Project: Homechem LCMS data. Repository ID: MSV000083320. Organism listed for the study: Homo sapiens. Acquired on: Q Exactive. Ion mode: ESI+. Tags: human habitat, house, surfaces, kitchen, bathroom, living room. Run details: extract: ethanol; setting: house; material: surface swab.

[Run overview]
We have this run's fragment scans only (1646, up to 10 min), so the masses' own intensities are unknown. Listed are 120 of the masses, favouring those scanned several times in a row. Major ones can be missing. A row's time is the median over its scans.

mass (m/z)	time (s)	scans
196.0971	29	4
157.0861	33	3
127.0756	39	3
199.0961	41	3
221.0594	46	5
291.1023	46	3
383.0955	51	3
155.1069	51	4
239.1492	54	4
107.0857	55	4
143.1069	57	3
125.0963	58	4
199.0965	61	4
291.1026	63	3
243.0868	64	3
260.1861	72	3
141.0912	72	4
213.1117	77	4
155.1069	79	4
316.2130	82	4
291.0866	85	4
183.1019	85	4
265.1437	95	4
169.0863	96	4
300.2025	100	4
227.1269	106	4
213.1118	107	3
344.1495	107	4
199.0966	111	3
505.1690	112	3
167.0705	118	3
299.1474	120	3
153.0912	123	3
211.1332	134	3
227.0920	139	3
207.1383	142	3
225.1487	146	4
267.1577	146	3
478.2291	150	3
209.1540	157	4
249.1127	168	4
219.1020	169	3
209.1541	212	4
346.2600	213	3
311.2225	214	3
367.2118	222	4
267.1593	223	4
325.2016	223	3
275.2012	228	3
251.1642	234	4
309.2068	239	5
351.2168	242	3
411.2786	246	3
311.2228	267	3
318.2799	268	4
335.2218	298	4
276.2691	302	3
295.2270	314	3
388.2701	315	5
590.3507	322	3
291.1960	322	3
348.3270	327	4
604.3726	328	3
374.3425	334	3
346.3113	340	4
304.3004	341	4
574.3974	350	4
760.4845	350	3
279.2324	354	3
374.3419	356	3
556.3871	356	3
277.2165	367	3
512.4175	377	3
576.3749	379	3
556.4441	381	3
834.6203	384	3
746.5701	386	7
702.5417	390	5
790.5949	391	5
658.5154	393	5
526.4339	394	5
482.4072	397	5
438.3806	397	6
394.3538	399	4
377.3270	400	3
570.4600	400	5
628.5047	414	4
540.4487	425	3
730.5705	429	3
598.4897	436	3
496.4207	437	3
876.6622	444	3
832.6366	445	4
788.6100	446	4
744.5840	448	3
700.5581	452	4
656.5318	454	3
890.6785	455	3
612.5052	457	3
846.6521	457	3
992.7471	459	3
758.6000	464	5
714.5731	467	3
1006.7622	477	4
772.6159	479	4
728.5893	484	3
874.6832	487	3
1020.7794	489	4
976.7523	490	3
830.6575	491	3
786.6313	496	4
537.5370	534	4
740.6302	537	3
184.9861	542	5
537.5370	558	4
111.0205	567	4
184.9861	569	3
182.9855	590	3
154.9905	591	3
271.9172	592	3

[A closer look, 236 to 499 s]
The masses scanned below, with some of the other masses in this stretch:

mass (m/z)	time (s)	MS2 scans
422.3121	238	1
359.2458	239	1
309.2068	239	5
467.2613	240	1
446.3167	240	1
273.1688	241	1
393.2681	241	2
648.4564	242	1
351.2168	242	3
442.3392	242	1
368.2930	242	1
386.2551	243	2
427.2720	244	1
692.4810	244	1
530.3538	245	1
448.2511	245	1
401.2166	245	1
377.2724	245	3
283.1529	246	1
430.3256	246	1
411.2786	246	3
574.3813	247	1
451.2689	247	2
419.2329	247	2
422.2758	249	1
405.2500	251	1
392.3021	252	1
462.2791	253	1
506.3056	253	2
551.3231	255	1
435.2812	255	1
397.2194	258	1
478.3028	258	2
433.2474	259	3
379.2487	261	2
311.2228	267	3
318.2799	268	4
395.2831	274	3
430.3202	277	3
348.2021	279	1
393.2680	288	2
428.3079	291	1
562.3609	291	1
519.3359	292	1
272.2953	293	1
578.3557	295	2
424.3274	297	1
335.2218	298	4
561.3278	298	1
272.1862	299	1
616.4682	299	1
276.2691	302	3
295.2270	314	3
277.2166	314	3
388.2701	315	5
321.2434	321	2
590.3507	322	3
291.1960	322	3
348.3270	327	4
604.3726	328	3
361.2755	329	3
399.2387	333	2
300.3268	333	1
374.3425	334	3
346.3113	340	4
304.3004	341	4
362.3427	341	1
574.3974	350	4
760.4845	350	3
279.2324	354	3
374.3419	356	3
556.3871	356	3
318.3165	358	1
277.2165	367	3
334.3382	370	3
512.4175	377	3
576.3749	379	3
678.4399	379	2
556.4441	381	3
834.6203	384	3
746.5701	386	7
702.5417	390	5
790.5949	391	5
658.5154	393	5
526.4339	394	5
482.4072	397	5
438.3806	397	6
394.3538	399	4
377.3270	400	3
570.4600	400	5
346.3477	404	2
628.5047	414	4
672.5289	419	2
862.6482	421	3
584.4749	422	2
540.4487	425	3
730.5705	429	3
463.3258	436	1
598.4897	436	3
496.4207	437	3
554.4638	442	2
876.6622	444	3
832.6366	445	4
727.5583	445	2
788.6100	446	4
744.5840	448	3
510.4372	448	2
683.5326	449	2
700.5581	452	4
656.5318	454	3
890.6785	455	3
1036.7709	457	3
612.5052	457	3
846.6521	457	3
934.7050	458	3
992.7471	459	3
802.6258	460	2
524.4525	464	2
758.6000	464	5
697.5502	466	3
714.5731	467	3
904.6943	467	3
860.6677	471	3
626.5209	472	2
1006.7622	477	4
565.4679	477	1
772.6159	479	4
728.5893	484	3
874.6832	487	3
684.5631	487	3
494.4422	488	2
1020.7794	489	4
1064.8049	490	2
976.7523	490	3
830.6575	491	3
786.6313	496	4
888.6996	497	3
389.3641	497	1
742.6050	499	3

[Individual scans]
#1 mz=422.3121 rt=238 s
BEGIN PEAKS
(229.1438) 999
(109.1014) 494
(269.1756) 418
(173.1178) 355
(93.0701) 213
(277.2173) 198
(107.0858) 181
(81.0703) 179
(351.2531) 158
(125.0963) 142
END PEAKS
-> Likely formula C21H40O7 ([M+NH4]+, ion C21H44NO7+). Likely class: Fatty Acyls.
Fragment ions: 81.0703 C6H9+; 93.0701 C7H9+; 107.0858 C8H11+; 109.1014 C8H13+; 125.0963 C8H13O+; 173.1178 C9H17O3+; 229.1438 C12H21O4+; 277.2173 C18H29O2+; 351.2531 C21H35O4+

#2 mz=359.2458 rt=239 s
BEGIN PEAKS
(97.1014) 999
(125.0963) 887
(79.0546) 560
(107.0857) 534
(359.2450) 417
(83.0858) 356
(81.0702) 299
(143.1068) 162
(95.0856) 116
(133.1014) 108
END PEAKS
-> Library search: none. Formula: undetermined. By mass alone: 143.1068 C8H15O2+, 133.1014 C10H13+, 125.0963 C8H13O+, 107.0857 C8H11+, 97.1014 C7H13+, 95.0856 C7H11+, 83.0858 C6H11+, 81.0702 C6H9+, 79.0546 C6H7+.

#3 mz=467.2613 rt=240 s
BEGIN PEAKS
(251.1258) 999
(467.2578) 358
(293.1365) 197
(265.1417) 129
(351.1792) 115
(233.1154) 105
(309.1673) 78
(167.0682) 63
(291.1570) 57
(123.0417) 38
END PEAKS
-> Tentative composition C23H40NaO8+.
Fragment ions: 167.0682 C7H12NaO3+; 233.1154 C12H18NaO3+; 251.1258 C12H20NaO4+; 265.1417 C13H22NaO4+; 291.1570 C15H24NaO4+; 293.1365 C14H22NaO5+; 309.1673 C15H26NaO5+; 351.1792 C17H28NaO6+; 467.2578 C23H40NaO8+ (precursor)

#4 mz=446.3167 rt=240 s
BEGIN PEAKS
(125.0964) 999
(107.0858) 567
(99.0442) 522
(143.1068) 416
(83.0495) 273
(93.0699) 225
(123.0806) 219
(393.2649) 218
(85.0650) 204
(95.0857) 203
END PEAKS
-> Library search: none. Formula: undetermined. By mass alone: 143.1068 C8H15O2+, 125.0964 C8H13O+, 123.0806 C8H11O+, 107.0858 C8H11+, 99.0442 C5H7O2+, 95.0857 C7H11+, 93.0699 C7H9+, 85.0650 C5H9O+, 83.0495 C5H7O+.

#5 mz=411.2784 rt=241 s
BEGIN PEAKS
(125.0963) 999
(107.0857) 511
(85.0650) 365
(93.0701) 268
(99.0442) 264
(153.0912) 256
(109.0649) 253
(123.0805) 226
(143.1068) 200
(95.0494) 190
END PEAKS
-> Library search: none. Candidate ion formulas, none certain: C20H43O6S+ 0.10. By mass alone: 143.1068 C8H15O2+, 125.0963 C8H13O+, 123.0805 C8H11O+, 109.0649 C7H9O+, 107.0857 C8H11+, 99.0442 C5H7O2+, 95.0494 C6H7O+, 93.0701 C7H9+, 85.0650 C5H9O+.

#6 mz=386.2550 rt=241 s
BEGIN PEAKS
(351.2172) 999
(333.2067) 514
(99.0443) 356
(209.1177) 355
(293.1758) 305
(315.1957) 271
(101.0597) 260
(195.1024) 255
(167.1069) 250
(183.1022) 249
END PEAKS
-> Tentative composition C20H36NO6+.
Fragment ions: 99.0443 C5H7O2+; 101.0597 C5H9O2+; 167.1069 C10H15O2+; 183.1022 C10H15O3+; 195.1024 C11H15O3+; 209.1177 C12H17O3+; 293.1758 C17H25O4+; 315.1957 C20H27O3+; 333.2067 C20H29O4+ (loss of 2 H2O + NH3); 351.2172 C20H31O5+ (loss of H2O + NH3)

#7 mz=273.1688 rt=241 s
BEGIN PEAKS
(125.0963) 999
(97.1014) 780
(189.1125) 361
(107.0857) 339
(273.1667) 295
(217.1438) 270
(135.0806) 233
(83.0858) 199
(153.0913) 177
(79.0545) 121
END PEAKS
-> Likely formula C14H24O5 ([M+H]+, ion C14H25O5+).
Fragment ions: 79.0545 C6H7+; 83.0858 C6H11+; 97.1014 C7H13+; 107.0857 C8H11+; 125.0963 C8H13O+; 135.0806 C9H11O+; 153.0913 C9H13O2+; 189.1125 C9H17O4+ (loss of C5H8O); 217.1438 C11H21O4+ (loss of C3H4O)

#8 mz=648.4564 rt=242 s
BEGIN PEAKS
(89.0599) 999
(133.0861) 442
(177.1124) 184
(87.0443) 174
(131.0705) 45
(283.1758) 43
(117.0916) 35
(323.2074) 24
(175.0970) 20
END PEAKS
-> Likely formula C30H62O13 ([M+NH4]+, ion C30H66NO13+). Likely class: Organooxygen compounds.
Chance of each structure for C30H62O13 [M+NH4]+: CC(CO)OCC(C)OCC(C)OCC(C)OCC(C)OCC(C)OCCOCCOCCOCCOCCOCCO (in silico) (10%); CCCCCCOCCOCCOCCOCCOCCOCCOCCOCCOCCOCCOCCOCCO (3%); not listed (87%)
Fragment ions: 87.0443 C4H7O2+; 89.0599 C4H9O2+; 131.0705 C6H11O3+; 133.0861 C6H13O3+; 177.1124 C8H17O4+; 283.1758 C12H27O7+

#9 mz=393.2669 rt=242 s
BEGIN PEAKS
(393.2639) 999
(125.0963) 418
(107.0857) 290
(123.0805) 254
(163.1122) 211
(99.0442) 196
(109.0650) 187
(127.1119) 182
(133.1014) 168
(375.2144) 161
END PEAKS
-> Tentative composition C23H37O5+.
Fragment ions: 99.0442 C5H7O2+; 107.0857 C8H11+; 109.0650 C7H9O+; 123.0805 C8H11O+; 125.0963 C8H13O+; 127.1119 C8H15O+; 133.1014 C10H13+; 163.1122 C11H15O+; 393.2639 C23H37O5+ (precursor)

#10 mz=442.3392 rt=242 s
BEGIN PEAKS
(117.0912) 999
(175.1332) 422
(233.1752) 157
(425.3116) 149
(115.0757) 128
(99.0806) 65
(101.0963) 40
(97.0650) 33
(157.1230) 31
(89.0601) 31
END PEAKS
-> Likely PPG (7), CC(O)COC(C)COC(C)COC(C)COC(C)COC(C)COC(C)CO (C21H44O8, [M+NH4]+). Likely class: Organooxygen compounds.
Chance of each structure for C21H44O8 [M+NH4]+: PPG (7), CC(O)COC(C)COC(C)COC(C)COC(C)COC(C)COC(C)CO (76%); CC(O)COCC(C)OCC(C)OCC(C)OCC(C)OCC(C)OCC(C)O (4%); not listed (20%)
Fragment ions: 99.0806 C6H11O+; 101.0963 C6H13O+; 115.0757 C6H11O2+; 117.0912 C6H13O2+; 175.1332 C9H19O3+; 233.1752 C12H25O4+; 425.3116 C21H45O8+ (loss of NH3)

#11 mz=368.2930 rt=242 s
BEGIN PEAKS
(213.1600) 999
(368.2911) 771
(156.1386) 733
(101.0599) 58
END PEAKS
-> Tentative composition C20H38N3O3+.
Fragment ions: 101.0599 C5H9O2+; 156.1386 C9H18NO+; 213.1600 C11H21N2O2+; 368.2911 C20H38N3O3+ (precursor)

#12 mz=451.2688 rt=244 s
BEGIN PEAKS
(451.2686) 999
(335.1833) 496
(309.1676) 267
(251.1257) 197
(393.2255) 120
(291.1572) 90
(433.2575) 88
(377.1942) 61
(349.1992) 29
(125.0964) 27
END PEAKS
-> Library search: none. Candidate ion formulas, none certain: C23H40NaO7+ 0.32. Mass differences fit H2O to 433.2575. By mass alone: 125.0964 C8H13O+.

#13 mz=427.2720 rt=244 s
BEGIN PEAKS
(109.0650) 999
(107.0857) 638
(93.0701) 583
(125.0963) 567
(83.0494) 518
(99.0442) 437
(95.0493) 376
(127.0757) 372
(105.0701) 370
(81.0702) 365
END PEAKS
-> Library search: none. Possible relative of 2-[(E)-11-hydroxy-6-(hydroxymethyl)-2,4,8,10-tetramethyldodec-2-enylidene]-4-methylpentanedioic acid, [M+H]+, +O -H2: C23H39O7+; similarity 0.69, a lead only. Formula: undetermined. By mass alone: 127.0757 C7H11O2+, 125.0963 C8H13O+, 109.0650 C7H9O+, 107.0857 C8H11+, 105.0701 C8H9+, 99.0442 C5H7O2+, 95.0493 C6H7O+, 93.0701 C7H9+, 83.0494 C5H7O+, 81.0702 C6H9+.

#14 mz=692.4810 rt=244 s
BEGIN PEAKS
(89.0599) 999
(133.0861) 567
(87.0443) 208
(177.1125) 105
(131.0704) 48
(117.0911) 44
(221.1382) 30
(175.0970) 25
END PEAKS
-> Tentative composition C32H70NO14+. Likely class: Organooxygen compounds.
Chance of each structure for C32H66O14 [M+NH4]+: CC(CO)OCC(C)OCC(C)OCC(C)OCC(C)OCC(C)OCCOCCOCCOCCOCCOCCOCCO (in silico) (10%); not listed (90%)
Fragment ions: 87.0443 C4H7O2+; 89.0599 C4H9O2+; 117.0911 C6H13O2+; 131.0704 C6H11O3+; 133.0861 C6H13O3+; 177.1125 C8H17O4+

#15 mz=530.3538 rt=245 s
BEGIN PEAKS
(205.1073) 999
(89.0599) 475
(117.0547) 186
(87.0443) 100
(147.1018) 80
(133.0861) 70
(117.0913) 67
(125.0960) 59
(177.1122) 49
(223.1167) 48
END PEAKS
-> Likely formula C24H48O11 ([M+NH4]+, ion C24H52NO11+).
Fragment ions: 87.0443 C4H7O2+; 89.0599 C4H9O2+; 117.0547 C5H9O3+; 117.0913 C6H13O2+; 125.0960 C8H13O+; 133.0861 C6H13O3+; 147.1018 C7H15O3+; 177.1122 C8H17O4+; 205.1073 C9H17O5+

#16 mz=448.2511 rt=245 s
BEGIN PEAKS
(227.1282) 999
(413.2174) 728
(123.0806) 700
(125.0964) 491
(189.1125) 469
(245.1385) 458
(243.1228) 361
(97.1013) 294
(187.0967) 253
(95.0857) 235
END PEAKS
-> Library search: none. Formula: undetermined. By mass alone: 125.0964 C8H13O+, 123.0806 C8H11O+, 97.1013 C7H13+, 95.0857 C7H11+.

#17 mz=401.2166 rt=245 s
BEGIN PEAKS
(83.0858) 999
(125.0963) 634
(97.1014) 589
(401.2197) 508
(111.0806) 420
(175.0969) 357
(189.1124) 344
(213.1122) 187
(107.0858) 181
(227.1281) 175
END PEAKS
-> Tentative composition C20H33O8+.
Fragment ions: 83.0858 C6H11+; 97.1014 C7H13+; 107.0858 C8H11+; 111.0806 C7H11O+; 125.0963 C8H13O+; 175.0969 C8H15O4+; 189.1124 C9H17O4+; 213.1122 C11H17O4+; 227.1281 C12H19O4+; 401.2197 C20H33O8+ (precursor)

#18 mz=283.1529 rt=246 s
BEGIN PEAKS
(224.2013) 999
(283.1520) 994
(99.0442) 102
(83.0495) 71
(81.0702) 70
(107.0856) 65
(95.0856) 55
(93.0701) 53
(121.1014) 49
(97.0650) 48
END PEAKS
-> Tentative composition C13H24NaO5+. Another ion of the same compound would help confirm this.

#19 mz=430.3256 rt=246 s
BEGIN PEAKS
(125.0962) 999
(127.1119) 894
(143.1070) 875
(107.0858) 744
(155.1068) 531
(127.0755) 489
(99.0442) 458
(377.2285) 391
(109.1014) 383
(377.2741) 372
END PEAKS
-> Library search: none. Formula: undetermined. By mass alone: 155.1068 C9H15O2+, 143.1070 C8H15O2+, 127.1119 C8H15O+, 127.0755 C7H11O2+, 125.0962 C8H13O+, 109.1014 C8H13+, 107.0858 C8H11+, 99.0442 C5H7O2+.

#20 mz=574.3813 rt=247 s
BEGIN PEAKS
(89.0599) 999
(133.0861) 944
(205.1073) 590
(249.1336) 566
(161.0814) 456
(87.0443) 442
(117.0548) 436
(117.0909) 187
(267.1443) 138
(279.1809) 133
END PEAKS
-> Likely formula C26H52O12 ([M+NH4]+, ion C26H56NO12+).
Fragment ions: 87.0443 C4H7O2+; 89.0599 C4H9O2+; 117.0548 C5H9O3+; 117.0909 C6H13O2+; 133.0861 C6H13O3+; 161.0814 C7H13O4+; 205.1073 C9H17O5+; 249.1336 C11H21O6+; 267.1443 C11H23O7+; 279.1809 C13H27O6+

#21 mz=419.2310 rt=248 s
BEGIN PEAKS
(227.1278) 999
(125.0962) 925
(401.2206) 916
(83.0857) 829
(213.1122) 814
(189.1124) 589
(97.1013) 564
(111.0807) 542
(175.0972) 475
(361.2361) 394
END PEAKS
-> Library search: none. Candidate ion formulas, none certain: C19H36N2O6P+ 0.10. Mass differences fit H2O to 401.2206. By mass alone: 125.0962 C8H13O+, 111.0807 C7H11O+, 97.1013 C7H13+, 83.0857 C6H11+.

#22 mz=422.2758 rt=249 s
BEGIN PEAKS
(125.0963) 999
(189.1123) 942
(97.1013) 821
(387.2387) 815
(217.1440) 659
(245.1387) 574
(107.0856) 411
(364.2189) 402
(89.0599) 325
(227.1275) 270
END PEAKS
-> Tentative composition C20H40NO8+.
Fragment ions: 89.0599 C4H9O2+; 97.1013 C7H13+; 107.0856 C8H11+; 125.0963 C8H13O+; 189.1123 C9H17O4+; 217.1440 C11H21O4+; 227.1275 C12H19O4+; 245.1387 C12H21O5+; 387.2387 C20H35O7+ (loss of H2O + NH3)

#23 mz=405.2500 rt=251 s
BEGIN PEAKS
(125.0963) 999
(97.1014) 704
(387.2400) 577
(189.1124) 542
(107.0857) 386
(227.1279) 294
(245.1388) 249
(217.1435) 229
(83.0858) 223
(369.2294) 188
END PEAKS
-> Tentative composition C20H37O8+.
Fragment ions: 83.0858 C6H11+; 97.1014 C7H13+; 107.0857 C8H11+; 125.0963 C8H13O+; 189.1124 C9H17O4+; 217.1435 C11H21O4+; 227.1279 C12H19O4+; 245.1388 C12H21O5+; 387.2400 C20H35O7+ (loss of H2O)

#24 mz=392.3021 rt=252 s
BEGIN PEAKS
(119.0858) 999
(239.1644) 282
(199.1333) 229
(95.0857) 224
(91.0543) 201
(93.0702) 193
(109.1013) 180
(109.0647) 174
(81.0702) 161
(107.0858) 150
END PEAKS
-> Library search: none. Candidate ion formulas, none certain: C20H42NO6+ 0.55. The first would be C20H38O6 as [M+NH4]+. Assuming C20H42NO6+: fragment formulas: 199.1333 C11H19O3+, 119.0858 C9H11+, 109.1013 C8H13+, 109.0647 C7H9O+, 107.0858 C8H11+, 95.0857 C7H11+, 93.0702 C7H9+, 91.0543 C7H7+, 81.0702 C6H9+.

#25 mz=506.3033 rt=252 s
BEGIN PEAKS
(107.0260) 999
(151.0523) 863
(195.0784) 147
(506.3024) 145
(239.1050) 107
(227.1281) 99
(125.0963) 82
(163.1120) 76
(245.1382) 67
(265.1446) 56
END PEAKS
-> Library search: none. Candidate ion formulas, none certain: C28H45NO5P+ 0.74. Assuming C28H45NO5P+: assigned ions: 239.1050 C9H20O5P+, 195.0784 C7H16O4P+, 163.1120 C11H15O+, 151.0523 C5H12O3P+, 125.0963 C8H13O+.

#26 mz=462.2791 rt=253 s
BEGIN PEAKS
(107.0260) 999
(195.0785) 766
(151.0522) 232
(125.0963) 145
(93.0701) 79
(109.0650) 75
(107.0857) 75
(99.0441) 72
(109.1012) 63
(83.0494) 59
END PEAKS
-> Tentative composition C23H41O9+. The selected precursor is its M+1 isotope peak.

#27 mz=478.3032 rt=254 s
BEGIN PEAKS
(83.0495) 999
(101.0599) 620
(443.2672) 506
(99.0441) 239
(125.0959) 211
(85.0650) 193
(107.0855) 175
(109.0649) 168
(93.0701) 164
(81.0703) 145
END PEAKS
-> Tentative composition C23H44NO9+.
Fragment ions: 81.0703 C6H9+; 83.0495 C5H7O+; 85.0650 C5H9O+; 93.0701 C7H9+; 99.0441 C5H7O2+; 101.0599 C5H9O2+; 107.0855 C8H11+; 109.0649 C7H9O+; 125.0959 C8H13O+

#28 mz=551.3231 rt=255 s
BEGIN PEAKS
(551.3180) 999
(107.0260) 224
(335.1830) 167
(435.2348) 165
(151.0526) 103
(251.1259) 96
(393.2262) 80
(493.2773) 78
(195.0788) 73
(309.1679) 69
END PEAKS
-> Tentative composition C28H48NaO9+.
Fragment ions: 251.1259 C12H20NaO4+; 309.1679 C15H26NaO5+; 335.1830 C17H28NaO5+; 435.2348 C22H36NaO7+; 493.2773 C25H42NaO8+ (loss of C3H6O); 551.3180 C28H48NaO9+ (precursor)

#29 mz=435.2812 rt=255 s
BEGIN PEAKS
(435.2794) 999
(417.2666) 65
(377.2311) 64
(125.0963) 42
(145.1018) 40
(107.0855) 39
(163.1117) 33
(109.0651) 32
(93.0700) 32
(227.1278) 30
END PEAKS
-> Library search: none. Formula: undetermined. By mass alone: 145.1018 C11H13+, 125.0963 C8H13O+, 109.0651 C7H9O+, 107.0855 C8H11+, 93.0700 C7H9+.

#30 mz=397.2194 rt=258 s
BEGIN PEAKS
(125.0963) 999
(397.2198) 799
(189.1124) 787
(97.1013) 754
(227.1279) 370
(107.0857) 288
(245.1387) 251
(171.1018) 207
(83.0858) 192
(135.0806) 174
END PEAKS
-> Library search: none. Candidate ion formulas, none certain: C16H33N2O9+ 0.45; C19H34NaO7+ 0.10. By mass alone: 171.1018 C9H15O3+, 135.0806 C9H11O+, 125.0963 C8H13O+, 107.0857 C8H11+, 97.1013 C7H13+, 83.0858 C6H11+.

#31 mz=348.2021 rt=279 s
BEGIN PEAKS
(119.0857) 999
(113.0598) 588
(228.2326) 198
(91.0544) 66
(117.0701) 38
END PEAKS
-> Tentative composition C16H30NO7+.
Fragment ions: 91.0544 C7H7+; 113.0598 C6H9O2+; 119.0857 C9H11+

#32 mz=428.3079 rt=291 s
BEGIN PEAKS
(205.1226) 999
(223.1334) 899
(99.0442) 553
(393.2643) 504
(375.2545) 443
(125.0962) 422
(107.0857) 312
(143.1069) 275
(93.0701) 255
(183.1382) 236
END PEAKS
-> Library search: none. Formula: undetermined. By mass alone: 143.1069 C8H15O2+, 125.0962 C8H13O+, 107.0857 C8H11+, 99.0442 C5H7O2+, 93.0701 C7H9+.

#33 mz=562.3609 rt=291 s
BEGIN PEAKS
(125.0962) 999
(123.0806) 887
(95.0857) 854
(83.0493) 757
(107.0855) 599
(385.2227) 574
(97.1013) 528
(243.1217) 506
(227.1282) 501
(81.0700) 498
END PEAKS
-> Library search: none. Candidate ion formulas, none certain: C28H52NO10+ 0.24. By mass alone: 125.0962 C8H13O+, 123.0806 C8H11O+, 107.0855 C8H11+, 97.1013 C7H13+, 95.0857 C7H11+, 83.0493 C5H7O+, 81.0700 C6H9+.

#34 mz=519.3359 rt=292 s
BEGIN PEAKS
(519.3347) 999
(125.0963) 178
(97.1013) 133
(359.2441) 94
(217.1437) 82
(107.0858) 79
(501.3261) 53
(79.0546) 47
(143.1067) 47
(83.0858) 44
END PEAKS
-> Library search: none. Candidate ion formulas, none certain: C27H51O7S+ 0.48. Mass differences fit H2O to 501.3261. By mass alone: 143.1067 C8H15O2+, 125.0963 C8H13O+, 107.0858 C8H11+, 97.1013 C7H13+, 83.0858 C6H11+, 79.0546 C6H7+.

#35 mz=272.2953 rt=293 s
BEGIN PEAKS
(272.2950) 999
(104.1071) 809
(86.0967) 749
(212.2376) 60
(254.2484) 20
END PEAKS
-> Likely formula C17H38NO ([M]+, ion C17H38NO+).
Chance of each structure for C17H38NO [M]+: dodecyl-(2-hydroxypropyl)-dimethylazanium, CCCCCCCCCCCC[N+](C)(C)CC(C)O (45%); not listed (55%)
Fragment ions: 86.0967 C5H12N+; 104.1071 C5H14NO+; 212.2376 C14H30N+ (loss of C3H8O); 272.2950 C17H38NO+ (precursor)

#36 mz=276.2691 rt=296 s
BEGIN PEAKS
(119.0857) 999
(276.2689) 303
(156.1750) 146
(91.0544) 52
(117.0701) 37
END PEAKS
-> Ion formula C19H34N+; adduct and structure open. Likely class: Benzene and substituted derivatives.
Fragment ions: 91.0544 C7H7+; 119.0857 C9H11+; 156.1750 C10H22N+; 276.2689 C19H34N+ (precursor)

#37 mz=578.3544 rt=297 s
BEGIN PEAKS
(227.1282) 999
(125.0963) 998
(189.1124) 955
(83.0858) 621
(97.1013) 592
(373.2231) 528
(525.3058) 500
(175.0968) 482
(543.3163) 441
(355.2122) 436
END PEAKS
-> Tentative composition C28H52NO11+.
Fragment ions: 83.0858 C6H11+; 97.1013 C7H13+; 125.0963 C8H13O+; 175.0968 C8H15O4+; 189.1124 C9H17O4+; 227.1282 C12H19O4+; 355.2122 C19H31O6+; 373.2231 C19H33O7+; 525.3058 C28H45O9+ (loss of 2 H2O + NH3); 543.3163 C28H47O10+ (loss of H2O + NH3)

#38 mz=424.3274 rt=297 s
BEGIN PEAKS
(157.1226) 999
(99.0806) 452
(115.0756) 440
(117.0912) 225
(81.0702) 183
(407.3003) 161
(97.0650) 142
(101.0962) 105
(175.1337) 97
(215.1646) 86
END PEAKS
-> [M+NH4]+ of C21H42O7; best candidate, uncertain: C=CCOCC(C)OCC(C)OCC(C)OCC(C)OCC(C)OCC(C)O. Likely class: Organooxygen compounds.
Chance of each structure for C21H42O7 [M+NH4]+: C=CCOCC(C)OCC(C)OCC(C)OCC(C)OCC(C)OCC(C)O (62%); not listed (38%)
Fragment ions: 81.0702 C6H9+; 97.0650 C6H9O+; 99.0806 C6H11O+; 101.0962 C6H13O+; 115.0756 C6H11O2+; 117.0912 C6H13O2+; 157.1226 C9H17O2+; 175.1337 C9H19O3+; 215.1646 C12H23O3+; 407.3003 C21H43O7+ (loss of NH3)

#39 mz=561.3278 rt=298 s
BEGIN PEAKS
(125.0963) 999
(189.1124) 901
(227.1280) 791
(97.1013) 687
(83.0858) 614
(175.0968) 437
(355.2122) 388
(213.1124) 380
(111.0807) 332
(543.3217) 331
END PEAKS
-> Tentative composition C28H49O11+.
Fragment ions: 83.0858 C6H11+; 97.1013 C7H13+; 111.0807 C7H11O+; 125.0963 C8H13O+; 175.0968 C8H15O4+; 189.1124 C9H17O4+; 213.1124 C11H17O4+; 227.1280 C12H19O4+; 355.2122 C19H31O6+

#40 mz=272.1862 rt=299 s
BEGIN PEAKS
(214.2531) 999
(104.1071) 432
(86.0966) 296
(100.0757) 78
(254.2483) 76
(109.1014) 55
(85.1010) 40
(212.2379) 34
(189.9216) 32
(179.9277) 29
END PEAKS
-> Ion formula C14H26NO4+; adduct and structure open. A better scan would help confirm this.

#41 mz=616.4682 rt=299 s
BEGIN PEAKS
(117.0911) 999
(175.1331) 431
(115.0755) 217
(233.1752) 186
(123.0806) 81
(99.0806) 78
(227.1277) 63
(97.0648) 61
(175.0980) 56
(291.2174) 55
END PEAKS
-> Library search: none. Formula: undetermined. By mass alone: 123.0806 C8H11O+, 117.0911 C6H13O2+, 115.0755 C6H11O2+, 99.0806 C6H11O+, 97.0648 C6H9O+.

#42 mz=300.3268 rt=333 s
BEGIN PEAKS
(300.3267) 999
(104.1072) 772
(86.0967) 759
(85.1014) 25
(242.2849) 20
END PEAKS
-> Ion formula C19H42NO+; adduct and structure open. Likely class: Organonitrogen compounds.
Fragment ions: 86.0967 C5H12N+; 104.1072 C5H14NO+; 300.3267 C19H42NO+ (precursor)

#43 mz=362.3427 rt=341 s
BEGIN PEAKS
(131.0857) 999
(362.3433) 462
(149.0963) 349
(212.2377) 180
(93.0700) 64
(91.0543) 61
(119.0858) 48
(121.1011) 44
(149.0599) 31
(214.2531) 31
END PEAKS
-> Ion formula C24H44NO+; adduct and structure open.
Fragment ions: 91.0543 C7H7+; 93.0700 C7H9+; 119.0858 C9H11+; 121.1011 C9H13+; 131.0857 C10H11+; 149.0963 C10H13O+; 212.2377 C14H30N+; 362.3433 C24H44NO+ (precursor)

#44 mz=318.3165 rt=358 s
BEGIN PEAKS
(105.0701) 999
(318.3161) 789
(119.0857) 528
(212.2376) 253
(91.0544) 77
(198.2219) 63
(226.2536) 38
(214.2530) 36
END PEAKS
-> Ion formula C22H40N+; adduct and structure open. Likely class: Benzene and substituted derivatives.
Fragment ions: 91.0544 C7H7+; 105.0701 C8H9+; 119.0857 C9H11+; 198.2219 C13H28N+; 212.2376 C14H30N+; 318.3161 C22H40N+ (precursor)

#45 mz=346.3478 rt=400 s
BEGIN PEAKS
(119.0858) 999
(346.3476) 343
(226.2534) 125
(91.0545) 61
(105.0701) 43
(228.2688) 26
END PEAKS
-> Ion formula C24H44N+; adduct and structure open.
Fragment ions: 91.0545 C7H7+; 105.0701 C8H9+; 119.0858 C9H11+; 226.2534 C15H32N+; 346.3476 C24H44N+ (precursor)

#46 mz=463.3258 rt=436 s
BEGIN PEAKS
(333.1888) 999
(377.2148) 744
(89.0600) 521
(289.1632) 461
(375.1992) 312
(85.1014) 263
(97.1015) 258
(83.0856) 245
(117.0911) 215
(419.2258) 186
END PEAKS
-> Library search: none. Formula: undetermined. By mass alone: 117.0911 C6H13O2+, 97.1015 C7H13+, 89.0600 C4H9O2+, 85.1014 C6H13+, 83.0856 C6H11+.

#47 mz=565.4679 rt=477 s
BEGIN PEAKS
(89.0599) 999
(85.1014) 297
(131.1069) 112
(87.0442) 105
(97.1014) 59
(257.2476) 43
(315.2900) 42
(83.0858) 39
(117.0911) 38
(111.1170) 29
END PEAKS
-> Likely formula C31H64O8 ([M+H]+, ion C31H65O8+). Likely class: Organooxygen compounds.
Chance of each structure for C31H64O8 [M+H]+: CCCCCCCCCCCCOCC(C)OCC(C)OCC(C)OCC(C)OCC(C)OCCOCCO (44%); not listed (56%)
Fragment ions: 85.1014 C6H13+; 87.0442 C4H7O2+; 97.1014 C7H13+; 131.1069 C7H15O2+; 257.2476 C16H33O2+; 315.2900 C19H39O3+

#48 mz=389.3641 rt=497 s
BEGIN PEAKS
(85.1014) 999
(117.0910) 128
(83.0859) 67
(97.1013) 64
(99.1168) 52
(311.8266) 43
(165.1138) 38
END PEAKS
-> Likely formula C23H48O4 ([M+H]+, ion C23H49O4+).
Chance of each structure for C23H48O4 [M+H]+: CCCCCCCCCCCCCCOCC(C)OCC(C)OCC(C)O (6%); 2-[2-(2-heptadecoxyethoxy)ethoxy]ethanol, CCCCCCCCCCCCCCCCCOCCOCCOCCO (4%); not listed (90%)
Fragment ions: 83.0859 C6H11+; 85.1014 C6H13+; 97.1013 C7H13+; 99.1168 C7H15+; 117.0910 C6H13O2+

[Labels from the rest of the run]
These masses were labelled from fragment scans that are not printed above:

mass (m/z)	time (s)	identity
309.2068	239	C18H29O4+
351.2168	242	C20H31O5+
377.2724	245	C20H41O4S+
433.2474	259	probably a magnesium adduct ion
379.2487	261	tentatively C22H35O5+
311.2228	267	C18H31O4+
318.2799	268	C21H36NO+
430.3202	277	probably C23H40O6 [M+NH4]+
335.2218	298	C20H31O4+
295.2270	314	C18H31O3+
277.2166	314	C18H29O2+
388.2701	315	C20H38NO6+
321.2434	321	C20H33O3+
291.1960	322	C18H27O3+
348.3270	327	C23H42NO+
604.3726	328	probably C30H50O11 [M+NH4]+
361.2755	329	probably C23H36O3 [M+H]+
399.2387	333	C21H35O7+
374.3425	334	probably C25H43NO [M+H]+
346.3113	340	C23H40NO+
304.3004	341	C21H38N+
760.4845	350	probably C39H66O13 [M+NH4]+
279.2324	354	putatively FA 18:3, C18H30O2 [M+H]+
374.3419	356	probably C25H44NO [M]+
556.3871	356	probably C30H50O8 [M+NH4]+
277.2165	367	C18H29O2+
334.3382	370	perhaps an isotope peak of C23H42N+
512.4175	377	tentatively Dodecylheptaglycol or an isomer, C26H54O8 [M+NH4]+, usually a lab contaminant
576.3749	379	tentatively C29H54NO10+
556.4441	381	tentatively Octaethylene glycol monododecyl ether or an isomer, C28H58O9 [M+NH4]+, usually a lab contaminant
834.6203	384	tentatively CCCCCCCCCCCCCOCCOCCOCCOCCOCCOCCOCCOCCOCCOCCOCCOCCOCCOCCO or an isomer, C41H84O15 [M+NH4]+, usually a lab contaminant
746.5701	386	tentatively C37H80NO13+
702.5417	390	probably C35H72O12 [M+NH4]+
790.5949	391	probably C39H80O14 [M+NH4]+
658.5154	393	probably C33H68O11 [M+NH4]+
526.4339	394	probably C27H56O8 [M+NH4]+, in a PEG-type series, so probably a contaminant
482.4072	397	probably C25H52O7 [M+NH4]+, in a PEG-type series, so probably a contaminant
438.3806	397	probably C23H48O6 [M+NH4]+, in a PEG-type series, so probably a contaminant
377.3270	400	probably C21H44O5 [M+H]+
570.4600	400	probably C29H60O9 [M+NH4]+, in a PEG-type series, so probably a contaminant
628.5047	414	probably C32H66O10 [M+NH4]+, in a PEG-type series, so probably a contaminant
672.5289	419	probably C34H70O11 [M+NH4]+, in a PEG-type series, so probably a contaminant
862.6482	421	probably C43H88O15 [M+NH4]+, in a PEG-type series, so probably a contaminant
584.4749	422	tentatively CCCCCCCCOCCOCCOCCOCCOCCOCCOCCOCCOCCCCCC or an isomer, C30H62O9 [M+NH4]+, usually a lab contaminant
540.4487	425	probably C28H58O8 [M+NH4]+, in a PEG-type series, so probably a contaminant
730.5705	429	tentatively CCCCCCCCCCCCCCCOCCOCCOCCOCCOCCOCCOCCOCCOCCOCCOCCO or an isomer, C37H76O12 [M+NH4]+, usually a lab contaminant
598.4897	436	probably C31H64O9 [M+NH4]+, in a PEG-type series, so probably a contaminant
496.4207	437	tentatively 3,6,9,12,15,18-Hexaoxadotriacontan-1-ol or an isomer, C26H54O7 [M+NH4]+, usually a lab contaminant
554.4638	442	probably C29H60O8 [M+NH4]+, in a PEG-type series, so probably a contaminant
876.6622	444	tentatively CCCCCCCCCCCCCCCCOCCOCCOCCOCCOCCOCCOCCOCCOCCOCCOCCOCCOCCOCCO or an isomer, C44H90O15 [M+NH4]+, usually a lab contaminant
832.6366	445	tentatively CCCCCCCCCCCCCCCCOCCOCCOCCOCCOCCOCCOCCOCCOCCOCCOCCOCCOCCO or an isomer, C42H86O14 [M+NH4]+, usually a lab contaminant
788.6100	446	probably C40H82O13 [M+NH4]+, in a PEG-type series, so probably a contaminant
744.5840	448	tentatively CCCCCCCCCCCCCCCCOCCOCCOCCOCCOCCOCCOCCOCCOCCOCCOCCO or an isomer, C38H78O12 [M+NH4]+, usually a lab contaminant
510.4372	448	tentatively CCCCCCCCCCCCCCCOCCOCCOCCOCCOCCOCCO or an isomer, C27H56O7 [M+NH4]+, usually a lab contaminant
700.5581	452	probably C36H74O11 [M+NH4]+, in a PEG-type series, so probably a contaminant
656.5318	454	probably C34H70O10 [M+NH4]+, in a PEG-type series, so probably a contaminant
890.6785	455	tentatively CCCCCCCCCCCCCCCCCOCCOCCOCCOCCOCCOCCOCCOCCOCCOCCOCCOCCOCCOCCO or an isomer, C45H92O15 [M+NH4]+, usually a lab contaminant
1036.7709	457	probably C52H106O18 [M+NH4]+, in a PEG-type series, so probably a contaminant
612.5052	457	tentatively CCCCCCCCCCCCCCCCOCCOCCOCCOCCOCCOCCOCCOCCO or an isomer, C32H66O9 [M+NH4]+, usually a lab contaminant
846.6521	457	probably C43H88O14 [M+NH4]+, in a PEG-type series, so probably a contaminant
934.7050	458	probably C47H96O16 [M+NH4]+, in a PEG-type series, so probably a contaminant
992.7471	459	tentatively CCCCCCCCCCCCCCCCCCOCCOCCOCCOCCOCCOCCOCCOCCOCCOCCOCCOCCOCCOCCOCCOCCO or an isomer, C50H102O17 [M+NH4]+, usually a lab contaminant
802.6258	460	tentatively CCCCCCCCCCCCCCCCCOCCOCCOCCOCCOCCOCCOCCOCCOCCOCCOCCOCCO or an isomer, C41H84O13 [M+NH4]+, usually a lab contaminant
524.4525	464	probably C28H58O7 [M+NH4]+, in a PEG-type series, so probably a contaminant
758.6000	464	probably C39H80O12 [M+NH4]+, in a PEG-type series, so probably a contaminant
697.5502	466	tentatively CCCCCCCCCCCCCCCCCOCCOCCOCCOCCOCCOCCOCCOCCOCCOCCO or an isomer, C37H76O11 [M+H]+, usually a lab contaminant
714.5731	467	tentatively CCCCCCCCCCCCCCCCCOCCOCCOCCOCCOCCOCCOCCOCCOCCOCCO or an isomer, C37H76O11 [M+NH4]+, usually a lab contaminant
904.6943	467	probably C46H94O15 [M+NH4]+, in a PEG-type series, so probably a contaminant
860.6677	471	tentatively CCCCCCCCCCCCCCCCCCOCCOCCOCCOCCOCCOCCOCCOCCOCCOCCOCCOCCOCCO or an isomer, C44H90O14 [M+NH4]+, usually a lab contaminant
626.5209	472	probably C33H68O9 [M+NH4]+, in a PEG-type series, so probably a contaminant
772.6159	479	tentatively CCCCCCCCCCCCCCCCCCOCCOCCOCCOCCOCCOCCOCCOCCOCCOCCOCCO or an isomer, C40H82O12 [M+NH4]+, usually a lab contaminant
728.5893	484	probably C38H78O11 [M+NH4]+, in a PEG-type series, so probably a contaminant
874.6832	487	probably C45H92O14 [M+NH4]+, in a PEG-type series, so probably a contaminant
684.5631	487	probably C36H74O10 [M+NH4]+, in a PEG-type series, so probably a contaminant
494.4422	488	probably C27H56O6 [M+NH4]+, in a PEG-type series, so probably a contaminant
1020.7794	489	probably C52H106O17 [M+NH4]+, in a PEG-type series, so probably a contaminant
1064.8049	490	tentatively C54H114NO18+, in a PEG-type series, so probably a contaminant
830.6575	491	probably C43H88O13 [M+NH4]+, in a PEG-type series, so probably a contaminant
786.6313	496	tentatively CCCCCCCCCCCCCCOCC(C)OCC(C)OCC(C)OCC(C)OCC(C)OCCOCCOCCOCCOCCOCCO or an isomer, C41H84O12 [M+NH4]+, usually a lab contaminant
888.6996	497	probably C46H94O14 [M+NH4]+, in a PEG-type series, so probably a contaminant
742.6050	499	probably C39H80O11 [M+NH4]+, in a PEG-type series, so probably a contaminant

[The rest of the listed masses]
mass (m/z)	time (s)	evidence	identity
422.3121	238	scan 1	probably C21H40O7 [M+NH4]+
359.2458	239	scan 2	not assigned
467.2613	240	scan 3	tentatively C23H40NaO8+
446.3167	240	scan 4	not assigned
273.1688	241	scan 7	probably C14H24O5 [M+H]+
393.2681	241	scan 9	tentatively C23H37O5+
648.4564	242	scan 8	probably C30H62O13 [M+NH4]+
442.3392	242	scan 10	likely PPG (7), C21H44O8 [M+NH4]+, usually a lab contaminant
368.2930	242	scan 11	tentatively C20H38N3O3+
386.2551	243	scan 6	tentatively C20H36NO6+
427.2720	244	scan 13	not assigned
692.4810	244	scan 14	tentatively C32H70NO14+
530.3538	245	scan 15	probably C24H48O11 [M+NH4]+
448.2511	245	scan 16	not assigned
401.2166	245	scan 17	tentatively C20H33O8+
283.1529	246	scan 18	tentatively C13H24NaO5+
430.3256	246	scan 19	not assigned
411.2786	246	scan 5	not assigned
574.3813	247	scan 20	probably C26H52O12 [M+NH4]+
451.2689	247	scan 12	not assigned
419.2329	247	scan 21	not assigned
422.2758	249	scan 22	tentatively C20H40NO8+
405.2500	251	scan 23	tentatively C20H37O8+
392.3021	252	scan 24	not assigned
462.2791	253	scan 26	perhaps an isotope peak of C23H41O9+
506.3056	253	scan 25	not assigned
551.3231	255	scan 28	tentatively C28H48NaO9+
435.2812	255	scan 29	not assigned
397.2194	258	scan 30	not assigned
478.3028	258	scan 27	tentatively C23H44NO9+
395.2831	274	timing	probably [M+H-H2O]+ of the molecule that gives 430.3202 (C23H40O6)
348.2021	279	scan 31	tentatively C16H30NO7+
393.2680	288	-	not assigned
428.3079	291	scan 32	not assigned
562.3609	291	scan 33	not assigned
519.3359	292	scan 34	not assigned
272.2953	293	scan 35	probably C17H38NO [M]+
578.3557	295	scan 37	tentatively C28H52NO11+
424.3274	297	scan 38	tentatively C=CCOCC(C)OCC(C)OCC(C)OCC(C)OCC(C)OCC(C)O, C21H42O7 [M+NH4]+, usually a lab contaminant
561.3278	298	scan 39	tentatively C28H49O11+
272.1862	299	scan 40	probably C14H26NO4+
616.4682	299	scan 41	not assigned
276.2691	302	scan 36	C19H34N+
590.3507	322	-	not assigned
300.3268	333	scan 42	C19H42NO+
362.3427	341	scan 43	C24H44NO+
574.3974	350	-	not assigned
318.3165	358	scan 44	C22H40N+
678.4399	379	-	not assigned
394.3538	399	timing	probably [M+NH4]+ of the molecule that gives 377.3270 (C21H44O5)
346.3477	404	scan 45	C24H44N+
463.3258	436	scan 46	not assigned
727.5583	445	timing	probably [M+H]+ of the molecule that gives 744.5840 (C38H78O12), usually a lab contaminant
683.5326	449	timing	probably [M+H]+ of the molecule that gives 700.5581 (C36H74O11), in a PEG-type series, so probably a contaminant
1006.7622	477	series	likely an ethoxylated polymer, in a series 44.026 Da apart in neutral mass
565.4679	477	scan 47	probably C31H64O8 [M+H]+
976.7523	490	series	likely an ethoxylated polymer, in a series 44.026 Da apart in neutral mass
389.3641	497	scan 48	probably C23H48O4 [M+H]+

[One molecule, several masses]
- At 277 s, 2 masses probably come from one molecule, C23H40O6: 430.3202 [M+NH4]+ and 395.2831 [M+H-H2O]+.
- At 400 s, 2 masses probably come from one molecule, C21H44O5: 377.3270 [M+H]+ and 394.3538 [M+NH4]+.
- At 448 s, 2 masses probably come from one molecule, tentatively CCCCCCCCCCCCCCCCOCCOCCOCCOCCOCCOCCOCCOCCOCCOCCOCCO or an isomer (C38H78O12), usually a lab contaminant: 744.5840 [M+NH4]+ and 727.5583 [M+H]+.
- At 452 s, 2 masses probably come from one molecule, C36H74O11, in a PEG-type series, so probably a contaminant: 700.5581 [M+NH4]+ and 683.5326 [M+H]+.